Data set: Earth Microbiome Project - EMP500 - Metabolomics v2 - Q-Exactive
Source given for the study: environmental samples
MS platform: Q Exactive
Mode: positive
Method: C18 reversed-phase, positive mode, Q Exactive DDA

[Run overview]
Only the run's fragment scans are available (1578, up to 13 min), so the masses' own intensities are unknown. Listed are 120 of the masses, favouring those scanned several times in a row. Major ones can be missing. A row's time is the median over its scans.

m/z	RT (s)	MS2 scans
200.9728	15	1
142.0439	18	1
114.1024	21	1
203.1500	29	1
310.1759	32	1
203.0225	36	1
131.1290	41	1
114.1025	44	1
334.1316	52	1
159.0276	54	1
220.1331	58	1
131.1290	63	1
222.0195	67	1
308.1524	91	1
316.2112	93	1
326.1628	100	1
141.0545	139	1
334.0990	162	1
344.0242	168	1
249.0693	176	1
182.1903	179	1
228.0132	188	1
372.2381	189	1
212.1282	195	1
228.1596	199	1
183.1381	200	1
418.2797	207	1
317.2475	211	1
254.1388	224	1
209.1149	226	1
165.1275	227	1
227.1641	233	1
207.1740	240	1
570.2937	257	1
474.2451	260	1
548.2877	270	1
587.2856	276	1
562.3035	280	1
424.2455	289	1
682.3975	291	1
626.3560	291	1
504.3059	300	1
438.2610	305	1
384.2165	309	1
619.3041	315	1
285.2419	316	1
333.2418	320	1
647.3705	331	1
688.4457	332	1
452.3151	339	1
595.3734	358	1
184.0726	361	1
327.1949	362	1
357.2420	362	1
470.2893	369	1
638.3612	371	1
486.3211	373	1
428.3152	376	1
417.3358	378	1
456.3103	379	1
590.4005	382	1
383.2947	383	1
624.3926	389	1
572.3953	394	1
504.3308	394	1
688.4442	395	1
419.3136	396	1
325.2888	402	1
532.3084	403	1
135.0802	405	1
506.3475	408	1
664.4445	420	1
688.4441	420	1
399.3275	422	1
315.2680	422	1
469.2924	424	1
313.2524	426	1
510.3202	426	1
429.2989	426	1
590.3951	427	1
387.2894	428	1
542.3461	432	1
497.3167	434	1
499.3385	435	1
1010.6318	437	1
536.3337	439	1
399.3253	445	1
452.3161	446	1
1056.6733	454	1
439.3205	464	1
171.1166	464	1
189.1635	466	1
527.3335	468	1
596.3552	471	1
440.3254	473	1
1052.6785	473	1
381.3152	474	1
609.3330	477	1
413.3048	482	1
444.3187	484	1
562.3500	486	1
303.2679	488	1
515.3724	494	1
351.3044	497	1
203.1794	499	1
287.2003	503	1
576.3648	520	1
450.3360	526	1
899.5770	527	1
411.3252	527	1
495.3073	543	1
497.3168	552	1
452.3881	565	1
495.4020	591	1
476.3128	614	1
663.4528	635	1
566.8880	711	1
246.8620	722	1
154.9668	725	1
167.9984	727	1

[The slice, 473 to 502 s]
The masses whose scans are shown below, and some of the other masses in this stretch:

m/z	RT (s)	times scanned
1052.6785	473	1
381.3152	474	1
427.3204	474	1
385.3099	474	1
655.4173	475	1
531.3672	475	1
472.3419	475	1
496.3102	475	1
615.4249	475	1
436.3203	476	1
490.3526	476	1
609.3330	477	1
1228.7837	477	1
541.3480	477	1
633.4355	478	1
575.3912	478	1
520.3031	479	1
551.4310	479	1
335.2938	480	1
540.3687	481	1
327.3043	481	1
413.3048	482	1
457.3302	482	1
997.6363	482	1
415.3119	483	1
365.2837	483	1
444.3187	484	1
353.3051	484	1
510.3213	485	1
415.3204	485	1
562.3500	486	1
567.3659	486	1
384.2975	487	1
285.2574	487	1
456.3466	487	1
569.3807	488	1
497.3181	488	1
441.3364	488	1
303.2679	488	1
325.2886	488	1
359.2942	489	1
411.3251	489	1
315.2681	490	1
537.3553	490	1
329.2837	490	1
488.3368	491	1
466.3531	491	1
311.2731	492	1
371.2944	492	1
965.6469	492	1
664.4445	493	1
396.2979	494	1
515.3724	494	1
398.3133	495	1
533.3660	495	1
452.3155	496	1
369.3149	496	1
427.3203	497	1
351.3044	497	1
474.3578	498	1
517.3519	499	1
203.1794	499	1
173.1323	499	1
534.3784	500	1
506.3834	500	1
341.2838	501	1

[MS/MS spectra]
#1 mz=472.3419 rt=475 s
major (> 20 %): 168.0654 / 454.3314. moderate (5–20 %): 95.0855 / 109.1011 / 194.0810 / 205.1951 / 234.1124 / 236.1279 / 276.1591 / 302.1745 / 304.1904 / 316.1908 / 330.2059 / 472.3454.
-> Composition C29H46NO4+; not identified further. (p = 1.00).
Assigned peaks: 95.0855 = C7H11+; 109.1011 = C8H13+; 168.0654 = C8H10NO3+; 194.0810 = C10H12NO3+; 205.1951 = C15H25+; 234.1124 = C13H16NO3+; 236.1279 = C13H18NO3+; 276.1591 = C16H22NO3+ (loss of C13H24O); 302.1745 = C18H24NO3+ (loss of C11H22O); 304.1904 = C18H26NO3+ (loss of C11H20O); 316.1908 = C19H26NO3+ (loss of C10H20O); 330.2059 = C20H28NO3+ (loss of C9H18O); 454.3314 = C29H44NO3+ (loss of H2O); 472.3454 = C29H46NO4+ precursor

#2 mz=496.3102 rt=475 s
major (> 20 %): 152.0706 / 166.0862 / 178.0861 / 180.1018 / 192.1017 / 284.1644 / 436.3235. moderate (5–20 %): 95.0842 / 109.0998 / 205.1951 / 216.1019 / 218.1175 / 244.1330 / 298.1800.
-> Tentative formulas, best first: C27H46NO5S+, score 0.09. By mass alone: 152.0706 C8H10NO2+.

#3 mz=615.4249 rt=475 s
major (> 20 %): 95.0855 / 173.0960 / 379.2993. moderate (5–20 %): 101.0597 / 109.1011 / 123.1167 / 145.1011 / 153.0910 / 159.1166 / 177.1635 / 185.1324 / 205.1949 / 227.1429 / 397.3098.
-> Likely formula C37H58O7 ([M+H]+, ion C37H59O7+). (p = 0.81).
Assigned peaks: 95.0855 = C7H11+; 101.0597 = C5H9O2+; 109.1011 = C8H13+; 145.1011 = C11H13+; 153.0910 = C9H13O2+; 159.1166 = C12H15+; 173.0960 = C12H13O+; 177.1635 = C13H21+; 185.1324 = C14H17+; 205.1949 = C15H25+; 227.1429 = C16H19O+; 379.2993 = C27H39O+; 397.3098 = C27H41O2+

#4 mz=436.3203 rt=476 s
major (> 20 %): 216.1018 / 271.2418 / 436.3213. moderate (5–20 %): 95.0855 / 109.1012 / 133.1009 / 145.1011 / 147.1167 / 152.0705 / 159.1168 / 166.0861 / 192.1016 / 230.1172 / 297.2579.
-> Ion formula probably C29H42NO2+. This ion alone may not settle the call. (p = 0.81).
Assigned peaks: 95.0855 = C7H11+; 109.1012 = C8H13+; 145.1011 = C11H13+; 147.1167 = C11H15+; 152.0705 = C8H10NO2+; 159.1168 = C12H15+; 166.0861 = C9H12NO2+; 192.1016 = C11H14NO2+; 216.1018 = C13H14NO2+; 230.1172 = C14H16NO2+; 271.2418 = C20H31+ (loss of C9H11NO2); 297.2579 = C22H33+ (loss of C7H9NO2); 436.3213 = C29H42NO2+ precursor

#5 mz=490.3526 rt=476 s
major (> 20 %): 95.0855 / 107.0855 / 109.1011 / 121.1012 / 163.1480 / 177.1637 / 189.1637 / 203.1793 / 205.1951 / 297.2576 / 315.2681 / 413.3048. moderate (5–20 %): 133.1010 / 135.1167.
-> Composition C29H48NO5+; not identified further. (p = 0.99).
Assigned peaks: 95.0855 = C7H11+; 107.0855 = C8H11+; 109.1011 = C8H13+; 163.1480 = C12H19+; 177.1637 = C13H21+; 189.1637 = C14H21+; 203.1793 = C15H23+; 205.1951 = C15H25+; 297.2576 = C22H33+ (loss of C7H15NO5); 315.2681 = C22H35O+ (loss of C7H13NO4); 413.3048 = C27H41O3+ (loss of C2H7NO2)

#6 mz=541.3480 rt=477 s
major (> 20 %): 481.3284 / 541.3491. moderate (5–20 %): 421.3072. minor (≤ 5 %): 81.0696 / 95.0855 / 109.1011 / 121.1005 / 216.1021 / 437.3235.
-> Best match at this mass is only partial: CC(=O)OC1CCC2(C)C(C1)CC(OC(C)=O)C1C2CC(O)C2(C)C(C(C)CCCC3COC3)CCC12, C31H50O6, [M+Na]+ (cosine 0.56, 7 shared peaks). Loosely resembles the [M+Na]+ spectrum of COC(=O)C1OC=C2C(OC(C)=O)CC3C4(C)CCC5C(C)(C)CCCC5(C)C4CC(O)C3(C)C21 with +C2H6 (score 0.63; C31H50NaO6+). Tentative formulas, best first: C28H49N2O8+, score 0.42.

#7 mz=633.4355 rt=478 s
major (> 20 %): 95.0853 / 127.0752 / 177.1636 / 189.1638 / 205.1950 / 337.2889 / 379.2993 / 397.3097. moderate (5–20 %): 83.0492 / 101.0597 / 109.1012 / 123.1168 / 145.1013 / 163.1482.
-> Likely formula C37H60O8 ([M+H]+, ion C37H61O8+). (p = 0.84).
Assigned peaks: 83.0492 = C5H7O+; 95.0853 = C7H11+; 101.0597 = C5H9O2+; 109.1012 = C8H13+; 127.0752 = C7H11O2+; 145.1013 = C11H13+; 163.1482 = C12H19+; 177.1636 = C13H21+; 189.1638 = C14H21+; 205.1950 = C15H25+; 337.2889 = C25H37+; 379.2993 = C27H39O+; 397.3097 = C27H41O2+

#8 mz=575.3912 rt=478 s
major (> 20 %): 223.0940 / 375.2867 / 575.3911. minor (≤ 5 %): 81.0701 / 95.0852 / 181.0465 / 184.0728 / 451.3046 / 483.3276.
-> Tentative formulas, best first: C32H56NaO7+, score 0.58. If right, neutral C32H56O7, [M+Na]+. Assuming C32H56NaO7+: fragment formulas: 451.3046 C26H43O6+, 375.2867 C22H40NaO3+, 223.0940 C10H16NaO4+, 181.0465 C7H10NaO4+, 95.0852 C7H11+.

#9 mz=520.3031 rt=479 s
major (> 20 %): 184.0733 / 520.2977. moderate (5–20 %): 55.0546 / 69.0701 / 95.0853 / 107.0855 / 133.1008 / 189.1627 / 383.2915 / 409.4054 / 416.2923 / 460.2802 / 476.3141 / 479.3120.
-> Mass differences fit CO2 to 476.3141. By mass alone: 107.0855 C8H11+, 95.0853 C7H11+, 69.0701 C5H9+, 55.0546 C4H7+.

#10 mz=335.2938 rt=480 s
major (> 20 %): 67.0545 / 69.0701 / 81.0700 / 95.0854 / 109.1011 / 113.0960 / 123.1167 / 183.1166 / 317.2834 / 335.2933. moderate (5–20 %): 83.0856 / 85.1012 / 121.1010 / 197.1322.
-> Composition C22H39O2+; not identified further. (p = 1.00).
Assigned peaks: 67.0545 = C5H7+; 69.0701 = C5H9+; 81.0700 = C6H9+; 83.0856 = C6H11+; 85.1012 = C6H13+; 95.0854 = C7H11+; 109.1011 = C8H13+; 113.0960 = C7H13O+; 317.2834 = C22H37O+ (loss of H2O); 335.2933 = C22H39O2+ precursor

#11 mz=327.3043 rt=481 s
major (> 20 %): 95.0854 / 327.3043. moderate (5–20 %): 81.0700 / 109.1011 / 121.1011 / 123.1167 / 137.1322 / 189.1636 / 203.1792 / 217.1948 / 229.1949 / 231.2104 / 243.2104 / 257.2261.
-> Composition C24H39+; not identified further. (p = 0.92).
Assigned peaks: 81.0700 = C6H9+; 95.0854 = C7H11+; 109.1011 = C8H13+; 137.1322 = C10H17+ (loss of C14H22); 189.1636 = C14H21+ (loss of C10H18); 203.1792 = C15H23+ (loss of C9H16); 217.1948 = C16H25+ (loss of C8H14); 229.1949 = C17H25+ (loss of C7H14); 231.2104 = C17H27+ (loss of C7H12); 243.2104 = C18H27+ (loss of C6H12); 257.2261 = C19H29+ (loss of C5H10); 327.3043 = C24H39+ precursor

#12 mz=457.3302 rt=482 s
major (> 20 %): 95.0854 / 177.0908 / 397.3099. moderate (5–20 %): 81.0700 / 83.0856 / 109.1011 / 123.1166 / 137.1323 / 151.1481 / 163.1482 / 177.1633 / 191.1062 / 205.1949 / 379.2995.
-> Composition C29H45O4+; not identified further. (p = 1.00).
Assigned peaks: 81.0700 = C6H9+; 83.0856 = C6H11+; 95.0854 = C7H11+; 109.1011 = C8H13+; 137.1323 = C10H17+; 151.1481 = C11H19+; 163.1482 = C12H19+; 177.0908 = C11H13O2+; 177.1633 = C13H21+; 191.1062 = C12H15O2+; 205.1949 = C15H25+; 379.2995 = C27H39O+ (loss of C2H6O3); 397.3099 = C27H41O2+ (loss of C2H4O2)

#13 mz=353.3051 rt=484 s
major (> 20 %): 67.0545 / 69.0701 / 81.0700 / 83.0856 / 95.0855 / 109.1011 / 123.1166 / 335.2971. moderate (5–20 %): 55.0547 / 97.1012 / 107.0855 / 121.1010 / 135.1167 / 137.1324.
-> Probably MG 19:1, C22H42O4, as [M+H-H2O]+. (p = 0.81).
Assigned peaks: 55.0547 = C4H7+; 67.0545 = C5H7+; 69.0701 = C5H9+; 81.0700 = C6H9+; 83.0856 = C6H11+; 95.0855 = C7H11+; 97.1012 = C7H13+; 107.0855 = C8H11+; 109.1011 = C8H13+; 137.1324 = C10H17+

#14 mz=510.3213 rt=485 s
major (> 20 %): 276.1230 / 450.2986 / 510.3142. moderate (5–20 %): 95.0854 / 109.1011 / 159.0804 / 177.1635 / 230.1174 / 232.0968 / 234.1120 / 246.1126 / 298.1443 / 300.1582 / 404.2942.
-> Composition C31H44NO5+; not identified further. (p = 0.99).
Assigned peaks: 95.0854 = C7H11+; 109.1011 = C8H13+; 159.0804 = C11H11O+; 177.1635 = C13H21+; 230.1174 = C14H16NO2+; 232.0968 = C13H14NO3+; 234.1120 = C13H16NO3+; 246.1126 = C14H16NO3+; 276.1230 = C15H18NO4+; 298.1443 = C18H20NO3+; 300.1582 = C18H22NO3+; 404.2942 = C28H38NO+ (loss of C3H6O4); 450.2986 = C29H40NO3+ (loss of C2H4O2)

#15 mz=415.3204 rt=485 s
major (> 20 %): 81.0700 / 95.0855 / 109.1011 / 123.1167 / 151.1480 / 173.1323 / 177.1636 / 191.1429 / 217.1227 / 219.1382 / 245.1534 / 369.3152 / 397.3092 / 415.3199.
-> Composition C27H43O3+; not identified further. (p = 1.00).
Assigned peaks: 81.0700 = C6H9+; 95.0855 = C7H11+; 109.1011 = C8H13+; 151.1480 = C11H19+; 173.1323 = C13H17+; 177.1636 = C13H21+; 191.1429 = C13H19O+; 217.1227 = C14H17O2+ (loss of C13H26O); 219.1382 = C14H19O2+ (loss of C13H24O); 245.1534 = C16H21O2+ (loss of C11H22O); 369.3152 = C26H41O+ (loss of CH2O2); 397.3092 = C27H41O2+ (loss of H2O); 415.3199 = C27H43O3+ precursor

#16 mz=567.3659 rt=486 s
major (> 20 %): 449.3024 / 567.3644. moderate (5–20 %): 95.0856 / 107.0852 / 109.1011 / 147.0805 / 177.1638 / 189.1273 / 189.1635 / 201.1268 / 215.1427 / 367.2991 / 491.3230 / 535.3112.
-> Likely formula C33H52O6 ([M+Na]+, ion C33H52NaO6+). (p = 0.97).
Assigned peaks: 95.0856 = C7H11+; 107.0852 = C8H11+; 109.1011 = C8H13+; 147.0805 = C10H11O+; 177.1638 = C13H21+; 189.1273 = C13H17O+; 189.1635 = C14H21+; 201.1268 = C14H17O+; 215.1427 = C15H19O+; 367.2991 = C26H39O+; 449.3024 = C28H42NaO3+ (loss of C5H10O3); 567.3644 = C33H52NaO6+ precursor

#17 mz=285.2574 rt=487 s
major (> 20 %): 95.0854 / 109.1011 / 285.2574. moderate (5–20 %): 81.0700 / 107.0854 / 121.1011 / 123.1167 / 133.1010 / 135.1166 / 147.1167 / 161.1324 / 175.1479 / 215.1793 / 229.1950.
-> Composition C21H33+; not identified further. (p = 1.00).
Assigned peaks: 81.0700 = C6H9+; 95.0854 = C7H11+ (loss of C14H22); 107.0854 = C8H11+ (loss of C13H22); 109.1011 = C8H13+ (loss of C13H20); 147.1167 = C11H15+ (loss of C10H18); 161.1324 = C12H17+ (loss of C9H16); 175.1479 = C13H19+ (loss of C8H14); 215.1793 = C16H23+ (loss of C5H10); 229.1950 = C17H25+ (loss of C4H8); 285.2574 = C21H33+ precursor

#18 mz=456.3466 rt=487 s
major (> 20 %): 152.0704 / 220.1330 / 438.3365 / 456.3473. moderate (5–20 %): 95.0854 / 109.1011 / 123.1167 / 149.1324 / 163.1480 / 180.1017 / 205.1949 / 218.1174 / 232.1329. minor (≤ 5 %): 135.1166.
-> Composition C29H46NO3+; not identified further. (p = 0.99).
Assigned peaks: 95.0854 = C7H11+; 109.1011 = C8H13+; 149.1324 = C11H17+; 152.0704 = C8H10NO2+; 163.1480 = C12H19+; 180.1017 = C10H14NO2+; 205.1949 = C15H25+; 218.1174 = C13H16NO2+; 220.1330 = C13H18NO2+; 232.1329 = C14H18NO2+; 438.3365 = C29H44NO2+ (loss of H2O); 456.3473 = C29H46NO3+ precursor

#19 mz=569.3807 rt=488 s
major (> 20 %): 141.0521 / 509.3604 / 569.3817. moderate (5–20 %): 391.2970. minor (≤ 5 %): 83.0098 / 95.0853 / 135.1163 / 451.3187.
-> Likely formula C33H54O6 ([M+Na]+, ion C33H54NaO6+). (p = 1.00).
Assigned peaks: 141.0521 = C5H10NaO3+; 391.2970 = C26H40NaO+ (loss of C7H14O5); 509.3604 = C31H50NaO4+ (loss of C2H4O2); 569.3817 = C33H54NaO6+ precursor

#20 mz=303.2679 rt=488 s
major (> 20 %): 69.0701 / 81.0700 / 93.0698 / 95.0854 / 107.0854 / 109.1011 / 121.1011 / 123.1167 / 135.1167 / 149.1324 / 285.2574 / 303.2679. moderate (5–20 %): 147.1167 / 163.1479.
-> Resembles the [M+H-H2O]+ spectrum of Lithocholic acid (CC(CCC(=O)O)C1CCC2C3CCC4CC(O)CCC4(C)C3CCC12C, m/z 359.2945); the precursor differs by -C3H4O. That gives C21H35O+. The formula is firmer than the structure.
Assigned peaks: 69.0701 = C5H9+; 81.0700 = C6H9+; 93.0698 = C7H9+; 95.0854 = C7H11+; 107.0854 = C8H11+ (loss of C13H24O); 109.1011 = C8H13+ (loss of C13H22O); 147.1167 = C11H15+ (loss of C10H20O); 149.1324 = C11H17+ (loss of C10H18O); 163.1479 = C12H19+ (loss of C9H16O); 303.2679 = C21H35O+ precursor

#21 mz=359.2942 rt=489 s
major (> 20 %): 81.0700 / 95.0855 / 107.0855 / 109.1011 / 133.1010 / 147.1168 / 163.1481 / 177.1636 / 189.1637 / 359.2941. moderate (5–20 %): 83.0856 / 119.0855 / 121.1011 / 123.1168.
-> Composition C24H39O2+; not identified further. (p = 1.00). Likely class: Steroids and steroid derivatives.
Assigned peaks: 81.0700 = C6H9+; 83.0856 = C6H11+; 95.0855 = C7H11+; 107.0855 = C8H11+; 109.1011 = C8H13+; 119.0855 = C9H11+; 147.1168 = C11H15+; 163.1481 = C12H19+ (loss of C12H20O2); 177.1636 = C13H21+ (loss of C11H18O2); 189.1637 = C14H21+ (loss of C10H18O2); 359.2941 = C24H39O2+ precursor

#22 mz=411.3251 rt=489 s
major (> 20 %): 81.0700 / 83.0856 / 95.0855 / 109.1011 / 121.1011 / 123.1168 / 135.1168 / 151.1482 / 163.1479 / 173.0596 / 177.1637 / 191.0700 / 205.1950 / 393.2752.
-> Composition C28H43O2+; not identified further. (p = 0.99).
Assigned peaks: 81.0700 = C6H9+; 83.0856 = C6H11+; 95.0855 = C7H11+; 109.1011 = C8H13+; 151.1482 = C11H19+; 163.1479 = C12H19+; 173.0596 = C11H9O2+; 177.1637 = C13H21+; 205.1950 = C15H25+

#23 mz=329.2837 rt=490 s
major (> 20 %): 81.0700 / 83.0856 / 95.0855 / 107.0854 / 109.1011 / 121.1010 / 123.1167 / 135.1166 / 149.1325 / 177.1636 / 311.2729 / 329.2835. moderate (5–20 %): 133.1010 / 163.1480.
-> Composition C23H37O+; not identified further. (p = 0.98).
Assigned peaks: 81.0700 = C6H9+; 83.0856 = C6H11+; 95.0855 = C7H11+; 107.0854 = C8H11+; 109.1011 = C8H13+; 149.1325 = C11H17+ (loss of C12H20O); 163.1480 = C12H19+ (loss of C11H18O); 177.1636 = C13H21+ (loss of C10H16O); 311.2729 = C23H35+ (loss of H2O); 329.2835 = C23H37O+ precursor

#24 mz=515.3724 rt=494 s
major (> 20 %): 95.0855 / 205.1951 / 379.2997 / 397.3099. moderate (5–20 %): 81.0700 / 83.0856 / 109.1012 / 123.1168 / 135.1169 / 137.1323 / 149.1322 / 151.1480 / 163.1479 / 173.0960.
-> Composition C32H51O5+; not identified further. (p = 1.00).
Assigned peaks: 81.0700 = C6H9+; 83.0856 = C6H11+; 95.0855 = C7H11+; 109.1012 = C8H13+; 137.1323 = C10H17+; 149.1322 = C11H17+; 151.1480 = C11H19+; 163.1479 = C12H19+; 173.0960 = C12H13O+; 205.1951 = C15H25+; 379.2997 = C27H39O+ (loss of C5H12O4); 397.3099 = C27H41O2+ (loss of C5H10O3)

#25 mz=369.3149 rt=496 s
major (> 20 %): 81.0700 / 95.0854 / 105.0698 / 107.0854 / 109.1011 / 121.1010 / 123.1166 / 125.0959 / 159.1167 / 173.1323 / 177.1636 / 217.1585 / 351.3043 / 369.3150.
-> Composition C26H41O+; not identified further. (p = 0.99).
Assigned peaks: 81.0700 = C6H9+; 95.0854 = C7H11+; 105.0698 = C8H9+; 107.0854 = C8H11+; 109.1011 = C8H13+; 125.0959 = C8H13O+; 159.1167 = C12H15+; 173.1323 = C13H17+ (loss of C13H24O); 177.1636 = C13H21+ (loss of C13H20O); 217.1585 = C15H21O+ (loss of C11H20); 351.3043 = C26H39+ (loss of H2O); 369.3150 = C26H41O+ precursor

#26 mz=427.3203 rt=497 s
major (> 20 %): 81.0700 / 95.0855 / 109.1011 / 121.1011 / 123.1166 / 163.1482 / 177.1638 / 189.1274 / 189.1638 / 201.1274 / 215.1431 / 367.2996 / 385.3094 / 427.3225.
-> Composition C28H43O3+; not identified further. (p = 0.99).
Assigned peaks: 81.0700 = C6H9+; 95.0855 = C7H11+; 109.1011 = C8H13+; 163.1482 = C12H19+; 177.1638 = C13H21+; 189.1274 = C13H17O+; 189.1638 = C14H21+; 201.1274 = C14H17O+; 215.1431 = C15H19O+; 367.2996 = C26H39O+ (loss of C2H4O2); 385.3094 = C26H41O2+ (loss of C2H2O); 427.3225 = C28H43O3+ precursor

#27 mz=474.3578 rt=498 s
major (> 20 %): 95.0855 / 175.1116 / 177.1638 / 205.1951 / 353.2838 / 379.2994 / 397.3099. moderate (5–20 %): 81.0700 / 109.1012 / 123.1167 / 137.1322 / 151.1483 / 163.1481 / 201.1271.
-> Composition C29H48NO4+; not identified further. (p = 1.00).
Assigned peaks: 81.0700 = C6H9+; 95.0855 = C7H11+; 109.1012 = C8H13+; 137.1322 = C10H17+; 151.1483 = C11H19+; 163.1481 = C12H19+; 175.1116 = C12H15O+; 177.1638 = C13H21+; 201.1271 = C14H17O+; 205.1951 = C15H25+; 353.2838 = C25H37O+ (loss of C4H11NO3); 379.2994 = C27H39O+; 397.3099 = C27H41O2+ (loss of C2H7NO2)

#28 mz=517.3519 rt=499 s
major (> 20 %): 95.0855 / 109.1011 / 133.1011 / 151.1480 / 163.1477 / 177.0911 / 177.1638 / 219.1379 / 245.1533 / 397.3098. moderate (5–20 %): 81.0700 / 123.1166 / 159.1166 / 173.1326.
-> Composition C31H49O6+; not identified further. (p = 1.00). Likely class: Prenol lipids.
Assigned peaks: 81.0700 = C6H9+; 95.0855 = C7H11+; 109.1011 = C8H13+; 151.1480 = C11H19+; 159.1166 = C12H15+; 163.1477 = C12H19+; 173.1326 = C13H17+; 177.0911 = C11H13O2+; 177.1638 = C13H21+; 219.1379 = C14H19O2+; 245.1533 = C16H21O2+; 397.3098 = C27H41O2+ (loss of C4H8O4)

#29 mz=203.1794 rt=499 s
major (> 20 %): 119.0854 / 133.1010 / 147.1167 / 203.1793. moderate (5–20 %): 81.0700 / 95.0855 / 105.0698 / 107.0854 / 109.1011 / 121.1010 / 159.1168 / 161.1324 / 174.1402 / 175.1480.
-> Composition C15H23+; not identified further. (p = 1.00).
Assigned peaks: 81.0700 = C6H9+ (loss of C9H14); 95.0855 = C7H11+ (loss of C8H12); 105.0698 = C8H9+ (loss of C7H14); 107.0854 = C8H11+ (loss of C7H12); 109.1011 = C8H13+ (loss of C7H10); 119.0854 = C9H11+ (loss of C6H12); 147.1167 = C11H15+ (loss of C4H8); 159.1168 = C12H15+ (loss of C3H8); 161.1324 = C12H17+ (loss of C3H6); 174.1402 = C13H18+•; 175.1480 = C13H19+ (loss of C2H4); 203.1793 = C15H23+ precursor

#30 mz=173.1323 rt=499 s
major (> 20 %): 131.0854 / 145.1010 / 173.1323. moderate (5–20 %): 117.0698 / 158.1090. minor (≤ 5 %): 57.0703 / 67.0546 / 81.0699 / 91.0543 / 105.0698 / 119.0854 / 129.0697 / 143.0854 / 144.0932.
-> Composition C13H17+; not identified further. (p = 1.00).
Assigned peaks: 57.0703 = C4H9+ (loss of C9H8); 81.0699 = C6H9+ (loss of C7H8); 91.0543 = C7H7+ (loss of C6H10); 105.0698 = C8H9+ (loss of C5H8); 117.0698 = C9H9+ (loss of C4H8); 119.0854 = C9H11+ (loss of C4H6); 129.0697 = C10H9+ (loss of C3H8); 131.0854 = C10H11+ (loss of C3H6); 143.0854 = C11H11+ (loss of C2H6); 144.0932 = C11H12+•; 145.1010 = C11H13+ (loss of C2H4); 158.1090 = C12H14+•; 173.1323 = C13H17+ precursor

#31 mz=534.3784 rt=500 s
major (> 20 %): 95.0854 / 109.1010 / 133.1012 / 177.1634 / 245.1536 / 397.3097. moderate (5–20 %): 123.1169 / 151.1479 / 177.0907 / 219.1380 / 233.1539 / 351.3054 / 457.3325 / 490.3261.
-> Composition C31H52NO6+; not identified further. (p = 1.00). Likely class: Prenol lipids.
Assigned peaks: 95.0854 = C7H11+; 109.1010 = C8H13+; 151.1479 = C11H19+; 177.0907 = C11H13O2+; 177.1634 = C13H21+; 219.1380 = C14H19O2+; 233.1539 = C15H21O2+; 245.1536 = C16H21O2+; 351.3054 = C26H39+ (loss of C5H13NO6); 397.3097 = C27H41O2+ (loss of C4H11NO4); 457.3325 = C29H45O4+ (loss of C2H7NO2)

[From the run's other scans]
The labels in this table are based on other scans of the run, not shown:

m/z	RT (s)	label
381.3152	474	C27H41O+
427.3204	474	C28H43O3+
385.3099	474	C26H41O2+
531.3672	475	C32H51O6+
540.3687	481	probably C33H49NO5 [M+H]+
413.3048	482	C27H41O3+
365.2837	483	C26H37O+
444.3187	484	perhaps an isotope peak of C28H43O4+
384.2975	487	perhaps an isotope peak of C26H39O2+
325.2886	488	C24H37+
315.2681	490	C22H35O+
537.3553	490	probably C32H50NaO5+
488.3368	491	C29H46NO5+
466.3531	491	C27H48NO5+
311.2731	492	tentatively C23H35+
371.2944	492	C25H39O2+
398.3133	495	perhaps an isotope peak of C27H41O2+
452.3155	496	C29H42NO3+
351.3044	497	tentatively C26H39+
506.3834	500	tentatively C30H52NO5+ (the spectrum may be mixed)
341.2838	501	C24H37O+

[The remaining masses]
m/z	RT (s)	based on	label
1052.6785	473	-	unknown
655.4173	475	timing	probably [M+Na]+ of the molecule that gives 633.4355 (C37H60O8)
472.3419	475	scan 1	C29H46NO4+
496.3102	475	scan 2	unknown
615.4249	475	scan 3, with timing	probably [M+H-H2O]+ of the molecule that gives 633.4355 (C37H60O8)
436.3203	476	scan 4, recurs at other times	tentatively C29H42NO2+ (perhaps background, or a peak's tail)
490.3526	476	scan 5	C29H48NO5+
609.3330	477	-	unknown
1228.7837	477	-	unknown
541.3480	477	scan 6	unknown
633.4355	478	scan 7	probably C37H60O8 [M+H]+
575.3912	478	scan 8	unknown
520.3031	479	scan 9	unknown
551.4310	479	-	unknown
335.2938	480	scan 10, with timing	probably [M+H-2H2O]+ of the molecule that gives 353.3051 (likely MG 19:1)
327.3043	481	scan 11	C24H39+
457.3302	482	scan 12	C29H45O4+
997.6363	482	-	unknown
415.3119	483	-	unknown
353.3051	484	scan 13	likely MG 19:1, C22H42O4 [M+H-H2O]+
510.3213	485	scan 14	C31H44NO5+
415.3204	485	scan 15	C27H43O3+
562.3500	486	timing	probably [M+Na]+ of the molecule that gives 540.3687 (C33H49NO5)
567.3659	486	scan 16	probably C33H52O6 [M+Na]+
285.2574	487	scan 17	C21H33+
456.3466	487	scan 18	C29H46NO3+
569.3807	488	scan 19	probably C33H54O6 [M+Na]+
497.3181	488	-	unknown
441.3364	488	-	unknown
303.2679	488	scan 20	C21H35O+
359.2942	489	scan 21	C24H39O2+
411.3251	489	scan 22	C28H43O2+
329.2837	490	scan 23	C23H37O+
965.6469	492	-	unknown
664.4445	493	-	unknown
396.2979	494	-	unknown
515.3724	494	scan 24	C32H51O5+
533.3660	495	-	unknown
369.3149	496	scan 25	C26H41O+
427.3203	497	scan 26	C28H43O3+
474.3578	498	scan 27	C29H48NO4+
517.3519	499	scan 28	C31H49O6+
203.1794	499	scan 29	C15H23+
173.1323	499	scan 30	C13H17+
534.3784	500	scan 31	C31H52NO6+

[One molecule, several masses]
- At 478 s, 3 masses probably come from one molecule, C37H60O8: 633.4355 [M+H]+, 655.4173 [M+Na]+ and 615.4249 [M+H-H2O]+.
- At 481 s, 2 masses probably come from one molecule, C33H49NO5: 540.3687 [M+H]+ and 562.3500 [M+Na]+.
- At 484 s, 2 masses probably come from one molecule, likely MG 19:1 (C22H42O4): 353.3051 [M+H-H2O]+ and 335.2938 [M+H-2H2O]+.